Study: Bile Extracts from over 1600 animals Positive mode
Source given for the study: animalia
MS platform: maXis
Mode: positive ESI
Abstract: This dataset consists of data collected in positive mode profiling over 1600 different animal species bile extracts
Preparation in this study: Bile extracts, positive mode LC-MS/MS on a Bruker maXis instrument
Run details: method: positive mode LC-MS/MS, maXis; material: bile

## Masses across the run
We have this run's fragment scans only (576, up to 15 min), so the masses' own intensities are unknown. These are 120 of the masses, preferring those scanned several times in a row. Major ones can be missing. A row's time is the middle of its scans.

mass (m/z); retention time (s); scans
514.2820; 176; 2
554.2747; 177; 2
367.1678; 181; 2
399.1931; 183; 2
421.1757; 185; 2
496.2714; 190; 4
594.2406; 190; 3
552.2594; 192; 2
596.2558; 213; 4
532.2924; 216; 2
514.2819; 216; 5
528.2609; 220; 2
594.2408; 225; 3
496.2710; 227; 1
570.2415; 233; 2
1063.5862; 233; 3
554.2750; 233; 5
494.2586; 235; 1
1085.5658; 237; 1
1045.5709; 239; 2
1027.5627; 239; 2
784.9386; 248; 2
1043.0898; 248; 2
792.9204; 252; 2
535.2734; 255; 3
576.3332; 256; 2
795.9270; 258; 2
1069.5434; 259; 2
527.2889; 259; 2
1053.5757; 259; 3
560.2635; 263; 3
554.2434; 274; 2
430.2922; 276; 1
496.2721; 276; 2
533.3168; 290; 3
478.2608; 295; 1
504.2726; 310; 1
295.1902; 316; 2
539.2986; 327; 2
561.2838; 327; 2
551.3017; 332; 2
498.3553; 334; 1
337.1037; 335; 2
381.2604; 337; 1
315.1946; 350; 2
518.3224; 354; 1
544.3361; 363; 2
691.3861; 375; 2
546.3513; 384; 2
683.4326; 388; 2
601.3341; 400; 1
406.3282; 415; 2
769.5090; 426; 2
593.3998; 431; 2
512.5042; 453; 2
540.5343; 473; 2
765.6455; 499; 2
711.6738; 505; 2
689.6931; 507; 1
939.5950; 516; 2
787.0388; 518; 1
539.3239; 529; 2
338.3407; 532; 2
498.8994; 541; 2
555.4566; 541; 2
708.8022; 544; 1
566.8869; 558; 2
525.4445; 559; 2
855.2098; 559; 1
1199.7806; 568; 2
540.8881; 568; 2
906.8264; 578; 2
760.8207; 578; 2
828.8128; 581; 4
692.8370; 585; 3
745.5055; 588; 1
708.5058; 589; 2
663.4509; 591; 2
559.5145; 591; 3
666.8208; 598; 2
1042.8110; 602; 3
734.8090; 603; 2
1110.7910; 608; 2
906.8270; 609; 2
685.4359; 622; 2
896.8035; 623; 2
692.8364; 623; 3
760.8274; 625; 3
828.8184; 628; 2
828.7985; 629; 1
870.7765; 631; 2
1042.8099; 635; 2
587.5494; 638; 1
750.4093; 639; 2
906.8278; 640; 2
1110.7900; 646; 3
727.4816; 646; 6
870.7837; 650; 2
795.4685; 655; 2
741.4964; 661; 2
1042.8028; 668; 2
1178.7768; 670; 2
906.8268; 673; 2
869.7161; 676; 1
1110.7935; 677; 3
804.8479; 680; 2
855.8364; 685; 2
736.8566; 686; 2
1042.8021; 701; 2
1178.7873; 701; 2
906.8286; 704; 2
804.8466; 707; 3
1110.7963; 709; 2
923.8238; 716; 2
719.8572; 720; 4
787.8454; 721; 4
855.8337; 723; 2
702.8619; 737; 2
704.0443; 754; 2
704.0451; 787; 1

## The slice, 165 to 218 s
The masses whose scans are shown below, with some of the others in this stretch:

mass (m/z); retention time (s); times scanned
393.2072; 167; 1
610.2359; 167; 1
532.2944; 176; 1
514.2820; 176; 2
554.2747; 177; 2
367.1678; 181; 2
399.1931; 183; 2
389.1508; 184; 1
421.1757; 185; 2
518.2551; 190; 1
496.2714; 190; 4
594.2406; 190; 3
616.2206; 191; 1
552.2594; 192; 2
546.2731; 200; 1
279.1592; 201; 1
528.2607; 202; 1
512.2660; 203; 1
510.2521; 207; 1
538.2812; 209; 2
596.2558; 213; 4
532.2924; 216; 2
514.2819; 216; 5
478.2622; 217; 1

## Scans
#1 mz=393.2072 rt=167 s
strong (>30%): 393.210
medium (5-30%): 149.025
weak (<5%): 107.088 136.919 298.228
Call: Ion formula probably C16H34NaO9+. This ion alone may not settle the call.

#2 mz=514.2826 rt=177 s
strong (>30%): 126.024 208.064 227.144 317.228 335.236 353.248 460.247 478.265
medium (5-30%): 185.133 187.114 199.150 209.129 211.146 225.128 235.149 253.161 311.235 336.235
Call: [M+H]+ of C26H43NO7S; best candidate, uncertain: 7-oxo-taurodeoxycholate, CC(CCC(=O)NCCS(=O)(=O)O)C1CCC2C3C(=O)CC4CC(O)CCC4(C)C3CC(O)C12C. Class: Steroids and steroid derivatives.
Peak formulas, by exact mass: 126.024: C2H8NO3S+; 185.133: C14H17+; 187.114: C10H19OS+; 208.064: C7H14NO4S+; 225.128: C16H17O+; 227.144: C16H19O+; 235.149: C18H19+; 311.235: C22H31O+; 335.236: C24H31O+; 353.248: C24H33O2+; 478.265: C26H40NO5S+ (loss of 2 H2O)
Structure candidates for C26H43NO7S [M+H]+, most likely first: 7-oxo-taurodeoxycholate, CC(CCC(=O)NCCS(=O)(=O)O)C1CCC2C3C(=O)CC4CC(O)CCC4(C)C3CC(O)C12C 51%; other 49%

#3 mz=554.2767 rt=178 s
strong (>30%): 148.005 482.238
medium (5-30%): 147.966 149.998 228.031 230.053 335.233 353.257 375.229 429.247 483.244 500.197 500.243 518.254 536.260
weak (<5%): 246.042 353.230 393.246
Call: Likely formula C26H45NO8S ([M+Na]+, ion C26H45NNaO8S+). Class: Steroids and steroid derivatives.
Peak formulas, by exact mass: 149.998: C5H5NNaOS+

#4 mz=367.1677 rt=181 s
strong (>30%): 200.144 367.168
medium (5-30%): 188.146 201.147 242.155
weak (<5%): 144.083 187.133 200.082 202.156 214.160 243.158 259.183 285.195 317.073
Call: Formula candidates: C18H27N2O4S+ 0.24. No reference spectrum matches.

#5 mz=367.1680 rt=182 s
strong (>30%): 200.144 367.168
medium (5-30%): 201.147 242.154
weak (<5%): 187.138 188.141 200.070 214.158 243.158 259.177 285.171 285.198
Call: Formula candidates: C18H27N2O4S+ 0.28. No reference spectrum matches.

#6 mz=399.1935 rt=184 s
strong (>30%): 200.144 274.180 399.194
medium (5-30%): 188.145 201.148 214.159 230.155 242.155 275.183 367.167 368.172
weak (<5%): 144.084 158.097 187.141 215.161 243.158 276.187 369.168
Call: Mass differences fit CH4O to 367.167. Formula candidates: C19H31N2O5S+ 0.23. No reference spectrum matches.

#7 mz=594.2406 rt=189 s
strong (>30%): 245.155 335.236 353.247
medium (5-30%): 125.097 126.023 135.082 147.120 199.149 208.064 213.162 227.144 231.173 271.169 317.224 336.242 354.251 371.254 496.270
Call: The ion is C26H44NO10S2+. Class: Steroids and steroid derivatives. A better scan would help confirm this.
Peak formulas, by exact mass: 125.097: C8H13O+; 126.023: C2H8NO3S+; 147.120: C8H19S+; 199.149: C15H19+; 208.064: C7H14NO4S+; 213.162: C16H21+; 227.144: C16H19O+; 231.173: C16H23O+; 245.155: C16H21O2+; 271.169: C18H23O2+; 335.236: C24H31O+; 353.247: C24H33O2+

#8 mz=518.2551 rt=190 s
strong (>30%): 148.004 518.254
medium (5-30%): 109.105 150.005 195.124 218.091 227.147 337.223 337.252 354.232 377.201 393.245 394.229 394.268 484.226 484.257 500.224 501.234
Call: The ion is C26H41NNaO6S+. This ion alone may not settle the call.
Peak formulas, by exact mass: 150.005: C3H4NO6+; 195.124: C8H19O5+; 227.147: C13H23OS+; 394.229: C18H36NO6S+ (loss of C8H5Na); 501.234: C26H38NaO6S+ (loss of NH3); 518.254: C26H41NNaO6S+ precursor

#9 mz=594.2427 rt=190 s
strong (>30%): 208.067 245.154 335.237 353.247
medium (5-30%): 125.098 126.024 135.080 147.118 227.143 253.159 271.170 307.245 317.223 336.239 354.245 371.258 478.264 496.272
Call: The ion is C26H44NO10S2+. Class: Steroids and steroid derivatives. A better scan would help confirm this.
Peak formulas, by exact mass: 125.098: C8H13O+; 126.024: C2H8NO3S+; 135.080: C9H11O+; 147.118: C11H15+; 227.143: C16H19O+; 245.154: C16H21O2+; 253.159: C18H21O+; 271.170: C18H23O2+; 335.237: C24H31O+; 353.247: C24H33O2+; 371.258: C24H35O3+; 496.272: C26H42NO6S+ (loss of H2O4S)

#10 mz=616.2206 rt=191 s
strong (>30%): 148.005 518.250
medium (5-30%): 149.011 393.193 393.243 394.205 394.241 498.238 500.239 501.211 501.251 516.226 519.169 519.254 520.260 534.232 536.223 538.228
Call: Likely formula C26H43NO10S2 ([M+Na]+, ion C26H43NNaO10S2+). Class: Steroids and steroid derivatives.
Peak formulas, by exact mass: 148.005: C2H7NNaO3S+; 538.228: C25H41NNaO6S2+ (loss of CH2O4)

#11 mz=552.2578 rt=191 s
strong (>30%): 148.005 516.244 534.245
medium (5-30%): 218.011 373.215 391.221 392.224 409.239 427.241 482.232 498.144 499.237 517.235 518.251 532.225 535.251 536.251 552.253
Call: Ion formula probably C26H43NNaO8S+. Class: Steroids and steroid derivatives.

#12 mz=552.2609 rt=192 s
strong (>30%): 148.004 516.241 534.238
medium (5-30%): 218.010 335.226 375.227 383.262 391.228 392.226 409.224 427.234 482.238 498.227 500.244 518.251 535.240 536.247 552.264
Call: Ion formula probably C26H43NNaO8S+. A better scan would help confirm this.

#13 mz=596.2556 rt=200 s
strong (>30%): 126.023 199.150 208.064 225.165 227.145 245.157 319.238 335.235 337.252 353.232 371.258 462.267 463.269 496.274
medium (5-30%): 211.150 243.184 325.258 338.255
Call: Ion formula probably C26H46NO10S2+. Class: Steroids and steroid derivatives.
Peak formulas, by exact mass: 126.023: C2H8NO3S+; 208.064: C7H14NO4S+; 225.165: C17H21+; 227.145: C16H19O+; 325.258: C20H37OS+; 335.235: C24H31O+; 337.252: C24H33O+; 371.258: C24H35O3+
Structure candidates for C26H45NO10S2 [M+H]+, most likely first: 3-Sulfocholyltaurine, CC(CCC(=O)NCCS(=O)(=O)O)C1CCC2C3C(O)CC4CC(OS(=O)(=O)O)CCC4(C)C3CC(O)C12C 15%; CC(CCC(=O)NCCS(=O)(=O)O)C1CCC2C3C(OS(=O)(=O)O)CC4CC(O)CCC4(C)C3CC(O)C12C 5%; other 80%

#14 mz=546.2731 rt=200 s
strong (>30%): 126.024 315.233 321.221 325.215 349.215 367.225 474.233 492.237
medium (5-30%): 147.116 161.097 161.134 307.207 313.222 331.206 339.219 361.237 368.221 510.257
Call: Ion formula probably C26H44NO9S+. This ion alone may not settle the call.
Peak formulas, by exact mass: 126.024: C2H8NO3S+; 147.116: C11H15+; 161.097: C11H13O+; 161.134: C12H17+; 313.222: C18H33O2S+; 315.233: C21H31O2+; 321.221: C23H29O+; 331.206: C24H27O+; 349.215: C24H29O2+; 361.237: C22H33O4+ (loss of C4H11NO5S); 367.225: C24H31O3+; 368.221: C23H30NO3+; 474.233: C26H36NO5S+; 510.257: C26H40NO7S+ (loss of 2 H2O)

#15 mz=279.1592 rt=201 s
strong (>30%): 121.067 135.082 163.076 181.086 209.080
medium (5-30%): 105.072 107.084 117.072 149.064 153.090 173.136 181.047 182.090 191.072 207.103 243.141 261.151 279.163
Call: Likely formula C16H22O4 ([M+H]+, ion C16H23O4+).
Peak formulas, by exact mass: 135.082: C9H11O+ (loss of C7H12O3); 153.090: C9H13O2+ (loss of C7H10O2); 163.076: C10H11O2+ (loss of C6H12O2); 181.086: C10H13O3+ (loss of C6H10O); 191.072: C11H11O3+ (loss of C5H12O); 207.103: C12H15O3+ (loss of C4H8O); 209.080: C11H13O4+ (loss of C5H10); 243.141: C16H19O2+ (loss of 2 H2O); 261.151: C16H21O3+ (loss of H2O); 279.163: C16H23O4+ precursor

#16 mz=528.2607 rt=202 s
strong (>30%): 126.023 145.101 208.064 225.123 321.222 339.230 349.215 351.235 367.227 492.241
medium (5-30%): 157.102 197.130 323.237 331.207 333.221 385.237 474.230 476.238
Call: Ion formula probably C26H42NO8S+. Class: Steroids and steroid derivatives.
Peak formulas, by exact mass: 126.023: C2H8NO3S+; 145.101: C11H13+; 157.102: C12H13+; 208.064: C7H14NO4S+; 321.222: C23H29O+; 323.237: C23H31O+; 333.221: C24H29O+; 339.230: C23H31O2+; 349.215: C24H29O2+; 367.227: C24H31O3+; 385.237: C24H33O4+; 474.230: C26H36NO5S+ (loss of 3 H2O); 492.241: C26H38NO6S+ (loss of 2 H2O)

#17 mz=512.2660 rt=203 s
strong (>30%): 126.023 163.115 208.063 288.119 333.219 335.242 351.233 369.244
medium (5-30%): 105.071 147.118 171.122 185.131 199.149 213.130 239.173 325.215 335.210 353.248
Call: Likely formula C26H41NO7S ([M+H]+, ion C26H42NO7S+). Class: Steroids and steroid derivatives.
Peak formulas, by exact mass: 105.071: C8H9+; 126.023: C2H8NO3S+; 147.118: C11H15+; 163.115: C8H19OS+; 171.122: C10H19S+; 185.131: C14H17+; 199.149: C15H19+; 208.063: C7H14NO4S+; 325.215: C22H29O2+; 333.219: C24H29O+; 351.233: C24H31O2+

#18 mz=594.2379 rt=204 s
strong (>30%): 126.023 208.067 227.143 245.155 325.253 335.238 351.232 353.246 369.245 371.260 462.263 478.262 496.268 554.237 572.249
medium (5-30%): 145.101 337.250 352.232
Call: This mass peaks at the same time as that of scan 10, and the two masses fit one molecule, C26H43NO10S2, as [M+Na]+ there and [M+H]+ here. The ion is then C26H44NO10S2+.
Peak formulas, by exact mass: 126.023: C2H8NO3S+; 145.101: C11H13+; 227.143: C16H19O+; 245.155: C16H21O2+; 325.253: C23H33O+; 337.250: C24H33O+; 351.232: C24H31O2+; 353.246: C24H33O2+
Structure candidates for C26H43NO10S2 [M+H]+, most likely first: Taurocholenate sulfate, CC(C=CC(=O)NCCS(=O)(=O)O)C1CCC2C3C(O)CC4CC(OS(=O)(=O)O)CCC4(C)C3CC(O)C12C 15%; CC(CCC(=O)NCCS(=O)(=O)O)C1CCC2C3C(O)C=C4CC(OS(=O)(=O)O)CCC4(C)C3CC(O)C12C 9%; other 76%

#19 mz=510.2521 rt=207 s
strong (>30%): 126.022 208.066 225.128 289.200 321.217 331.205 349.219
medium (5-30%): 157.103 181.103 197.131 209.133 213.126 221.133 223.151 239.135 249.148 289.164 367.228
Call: Formula candidates: C21H41N3O9P+ 0.10. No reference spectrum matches.

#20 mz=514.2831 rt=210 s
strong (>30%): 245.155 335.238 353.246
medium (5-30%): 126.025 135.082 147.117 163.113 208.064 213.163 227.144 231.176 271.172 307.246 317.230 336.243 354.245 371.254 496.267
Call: The ion is C26H44NO7S+. Class: Steroids and steroid derivatives. A better scan would help confirm this.
Peak formulas, by exact mass: 135.082: C9H11O+; 147.117: C11H15+; 163.113: C11H15O+; 208.064: C7H14NO4S+; 213.163: C16H21+; 227.144: C16H19O+; 245.155: C16H21O2+; 335.238: C24H31O+; 353.246: C24H33O2+
Structure candidates for C26H43NO7S [M+H]+, most likely first: CC(CCC(=O)NCCS(=O)(=O)O)C1CCC2C3C(=CC(O)C12C)C1(C)CCC(O)CC1CC3O 24%; CC(CCC(=O)NCCS(=O)(=O)O)C1CCC23C4C(CC(O)C12C)C1(C)CCC(O)CC1CC43O 5%; other 71%

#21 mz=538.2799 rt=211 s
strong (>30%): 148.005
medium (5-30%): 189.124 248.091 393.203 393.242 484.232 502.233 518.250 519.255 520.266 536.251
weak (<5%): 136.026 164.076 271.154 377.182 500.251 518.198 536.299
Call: Likely formula C26H45NO7S ([M+Na]+, ion C26H45NNaO7S+). Class: Steroids and steroid derivatives.
Peak formulas, by exact mass: 136.026: C3H6NO5+; 189.124: C11H18NaO+; 484.232: C22H39NNaO7S+ (loss of C4H6)
Structure candidates for C26H45NO7S [M+Na]+, most likely first: taurohyocholic acid, CC(CCC(=O)NCCS(=O)(=O)O)C1CCC2C3C(O)C(O)C4CC(O)CCC4(C)C3CCC12C 10%; CC(CCC(=O)NCCS(=O)(=O)O)C1CCC2C3C(O)CC4CC(O)CCC4(C)C3C(O)CC12C 3%; other 87%

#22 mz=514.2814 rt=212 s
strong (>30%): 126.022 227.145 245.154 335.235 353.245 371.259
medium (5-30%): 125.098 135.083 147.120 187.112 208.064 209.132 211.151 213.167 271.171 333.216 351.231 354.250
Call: The ion is C26H44NO7S+. Class: Steroids and steroid derivatives. A better scan would help confirm this.
Peak formulas, by exact mass: 126.022: C2H8NO3S+; 135.083: C6H15OS+; 147.120: C8H19S+; 187.112: C13H15O+; 208.064: C7H14NO4S+; 209.132: C16H17+; 211.151: C13H23S+; 213.167: C13H25S+; 245.154: C16H21O2+; 335.235: C24H31O+; 351.231: C24H31O2+; 353.245: C24H33O2+; 371.259: C24H35O3+
Structure candidates for C26H43NO7S [M+H]+, most likely first: CC(CCC(=O)NCCS(=O)(=O)O)C1CCC2C3C(=CC(O)C12C)C1(C)CCC(O)CC1CC3O 24%; CC(CCC(=O)NCCS(=O)(=O)O)C1CCC23C4C(CC(O)C12C)C1(C)CCC(O)CC1CC43O 5%; other 71%

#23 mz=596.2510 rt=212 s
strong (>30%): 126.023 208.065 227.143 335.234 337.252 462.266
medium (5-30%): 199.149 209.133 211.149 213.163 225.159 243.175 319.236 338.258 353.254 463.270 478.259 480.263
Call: [M+H]+ of C26H45NO10S2; a weak lead is 3-Sulfocholyltaurine, CC(CCC(=O)NCCS(=O)(=O)O)C1CCC2C3C(O)CC4CC(OS(=O)(=O)O)CCC4(C)C3CC(O)C12C or something close to it. Class: Steroids and steroid derivatives.
Peak formulas, by exact mass: 126.023: C2H8NO3S+; 199.149: C15H19+; 208.065: C7H14NO4S+; 209.133: C16H17+; 211.149: C16H19+; 213.163: C16H21+; 227.143: C16H19O+; 243.175: C17H23O+; 337.252: C24H33O+
Structure candidates for C26H45NO10S2 [M+H]+, most likely first: 3-Sulfocholyltaurine, CC(CCC(=O)NCCS(=O)(=O)O)C1CCC2C3C(O)CC4CC(OS(=O)(=O)O)CCC4(C)C3CC(O)C12C 40%; CC(CCC(=O)NCCS(=O)(=O)O)C1CCC2C3C(OS(=O)(=O)O)CC4CC(O)CCC4(C)C3CC(O)C12C 13%; CC(CCC(=O)NCCS(=O)(=O)O)C1CCC2C3C(OS(=O)(=O)O)C(O)C4CC(O)CCC4(C)C3CCC12C 6%; other 41%

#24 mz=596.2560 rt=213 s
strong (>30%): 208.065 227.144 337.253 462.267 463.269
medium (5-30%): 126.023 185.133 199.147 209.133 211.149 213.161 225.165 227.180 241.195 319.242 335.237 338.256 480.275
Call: [M+H]+ of C26H45NO10S2; a weak lead is 3-Sulfocholyltaurine, CC(CCC(=O)NCCS(=O)(=O)O)C1CCC2C3C(O)CC4CC(OS(=O)(=O)O)CCC4(C)C3CC(O)C12C or something close to it. Class: Steroids and steroid derivatives.
Peak formulas, by exact mass: 126.023: C2H8NO3S+; 185.133: C14H17+; 199.147: C15H19+; 208.065: C7H14NO4S+; 209.133: C16H17+; 211.149: C16H19+; 225.165: C17H21+; 227.144: C16H19O+; 227.180: C17H23+; 241.195: C18H25+; 319.242: C24H31+; 335.237: C24H31O+; 337.253: C24H33O+
Structure candidates for C26H45NO10S2 [M+H]+, most likely first: 3-Sulfocholyltaurine, CC(CCC(=O)NCCS(=O)(=O)O)C1CCC2C3C(O)CC4CC(OS(=O)(=O)O)CCC4(C)C3CC(O)C12C 40%; CC(CCC(=O)NCCS(=O)(=O)O)C1CCC2C3C(OS(=O)(=O)O)CC4CC(O)CCC4(C)C3CC(O)C12C 13%; CC(CCC(=O)NCCS(=O)(=O)O)C1CCC2C3C(OS(=O)(=O)O)C(O)C4CC(O)CCC4(C)C3CCC12C 6%; other 41%

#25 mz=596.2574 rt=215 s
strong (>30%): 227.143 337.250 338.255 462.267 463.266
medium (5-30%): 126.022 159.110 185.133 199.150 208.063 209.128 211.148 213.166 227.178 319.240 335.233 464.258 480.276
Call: [M+H]+ of C26H45NO10S2; a weak lead is 3-Sulfocholyltaurine, CC(CCC(=O)NCCS(=O)(=O)O)C1CCC2C3C(O)CC4CC(OS(=O)(=O)O)CCC4(C)C3CC(O)C12C or something close to it. Class: Steroids and steroid derivatives.
Peak formulas, by exact mass: 126.022: C2H8NO3S+; 185.133: C14H17+; 208.063: C7H14NO4S+; 211.148: C16H19+; 213.166: C16H21+; 227.143: C16H19O+; 227.178: C17H23+; 319.240: C24H31+; 337.250: C24H33O+
Structure candidates for C26H45NO10S2 [M+H]+, most likely first: 3-Sulfocholyltaurine, CC(CCC(=O)NCCS(=O)(=O)O)C1CCC2C3C(O)CC4CC(OS(=O)(=O)O)CCC4(C)C3CC(O)C12C 40%; CC(CCC(=O)NCCS(=O)(=O)O)C1CCC2C3C(OS(=O)(=O)O)CC4CC(O)CCC4(C)C3CC(O)C12C 13%; CC(CCC(=O)NCCS(=O)(=O)O)C1CCC2C3C(OS(=O)(=O)O)C(O)C4CC(O)CCC4(C)C3CCC12C 6%; other 41%

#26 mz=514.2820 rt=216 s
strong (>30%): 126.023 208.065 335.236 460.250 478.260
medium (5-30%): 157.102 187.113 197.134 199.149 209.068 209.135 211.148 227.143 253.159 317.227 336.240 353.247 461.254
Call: [M+H]+ of C26H43NO7S; best candidate, uncertain: 7-oxo-taurodeoxycholate, CC(CCC(=O)NCCS(=O)(=O)O)C1CCC2C3C(=O)CC4CC(O)CCC4(C)C3CC(O)C12C. Class: Steroids and steroid derivatives.
Peak formulas, by exact mass: 126.023: C2H8NO3S+; 157.102: C12H13+; 187.113: C13H15O+; 197.134: C15H17+; 199.149: C15H19+; 208.065: C7H14NO4S+; 211.148: C16H19+; 227.143: C16H19O+; 253.159: C18H21O+; 317.227: C24H29+; 335.236: C24H31O+; 353.247: C24H33O2+; 478.260: C26H40NO5S+ (loss of 2 H2O)
Structure candidates for C26H43NO7S [M+H]+, most likely first: 7-oxo-taurodeoxycholate, CC(CCC(=O)NCCS(=O)(=O)O)C1CCC2C3C(=O)CC4CC(O)CCC4(C)C3CC(O)C12C 51%; other 49%

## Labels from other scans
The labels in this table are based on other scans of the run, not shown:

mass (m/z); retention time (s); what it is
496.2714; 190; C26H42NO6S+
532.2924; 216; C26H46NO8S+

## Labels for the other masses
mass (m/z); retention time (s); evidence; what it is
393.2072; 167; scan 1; tentatively C16H34NaO9+
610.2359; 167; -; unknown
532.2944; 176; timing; probably [M+H]+ of the molecule that gives 554.2747 (C26H45NO8S)
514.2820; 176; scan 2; tentatively 7-oxo-taurodeoxycholate, C26H43NO7S [M+H]+
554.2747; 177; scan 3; probably C26H45NO8S [M+Na]+
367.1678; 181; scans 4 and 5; unknown
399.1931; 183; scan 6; unknown
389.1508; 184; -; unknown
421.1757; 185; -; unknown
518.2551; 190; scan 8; probably C26H41NNaO6S+
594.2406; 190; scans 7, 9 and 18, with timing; probably [M+H]+ of the molecule that gives 616.2206 (C26H43NO10S2)
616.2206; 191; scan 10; probably C26H43NO10S2 [M+Na]+
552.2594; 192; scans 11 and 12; tentatively C26H43NNaO8S+
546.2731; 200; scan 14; tentatively C26H44NO9S+
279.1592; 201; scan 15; probably C16H22O4 [M+H]+
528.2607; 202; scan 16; tentatively C26H42NO8S+
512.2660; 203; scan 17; probably C26H41NO7S [M+H]+
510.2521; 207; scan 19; unknown
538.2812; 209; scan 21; probably C26H45NO7S [M+Na]+
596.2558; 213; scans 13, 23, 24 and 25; tentatively 3-Sulfocholyltaurine or an isomer, C26H45NO10S2 [M+H]+
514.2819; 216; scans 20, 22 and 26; tentatively 7-oxo-taurodeoxycholate, C26H43NO7S [M+H]+
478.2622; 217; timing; probably [M+H-2H2O]+ of the molecule that gives 514.2819 (tentatively 7-oxo-taurodeoxycholate)

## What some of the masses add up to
- At 177 s, 2 masses probably come from one molecule, C26H45NO8S: 554.2747 [M+Na]+ and 532.2944 [M+H]+.
- At 191 s, 2 masses probably come from one molecule, C26H43NO10S2: 616.2206 [M+Na]+ and 594.2406 [M+H]+.
- At 216 s, 2 masses probably come from one molecule, tentatively 7-oxo-taurodeoxycholate (C26H43NO7S): 514.2819 [M+H]+ and 478.2622 [M+H-2H2O]+.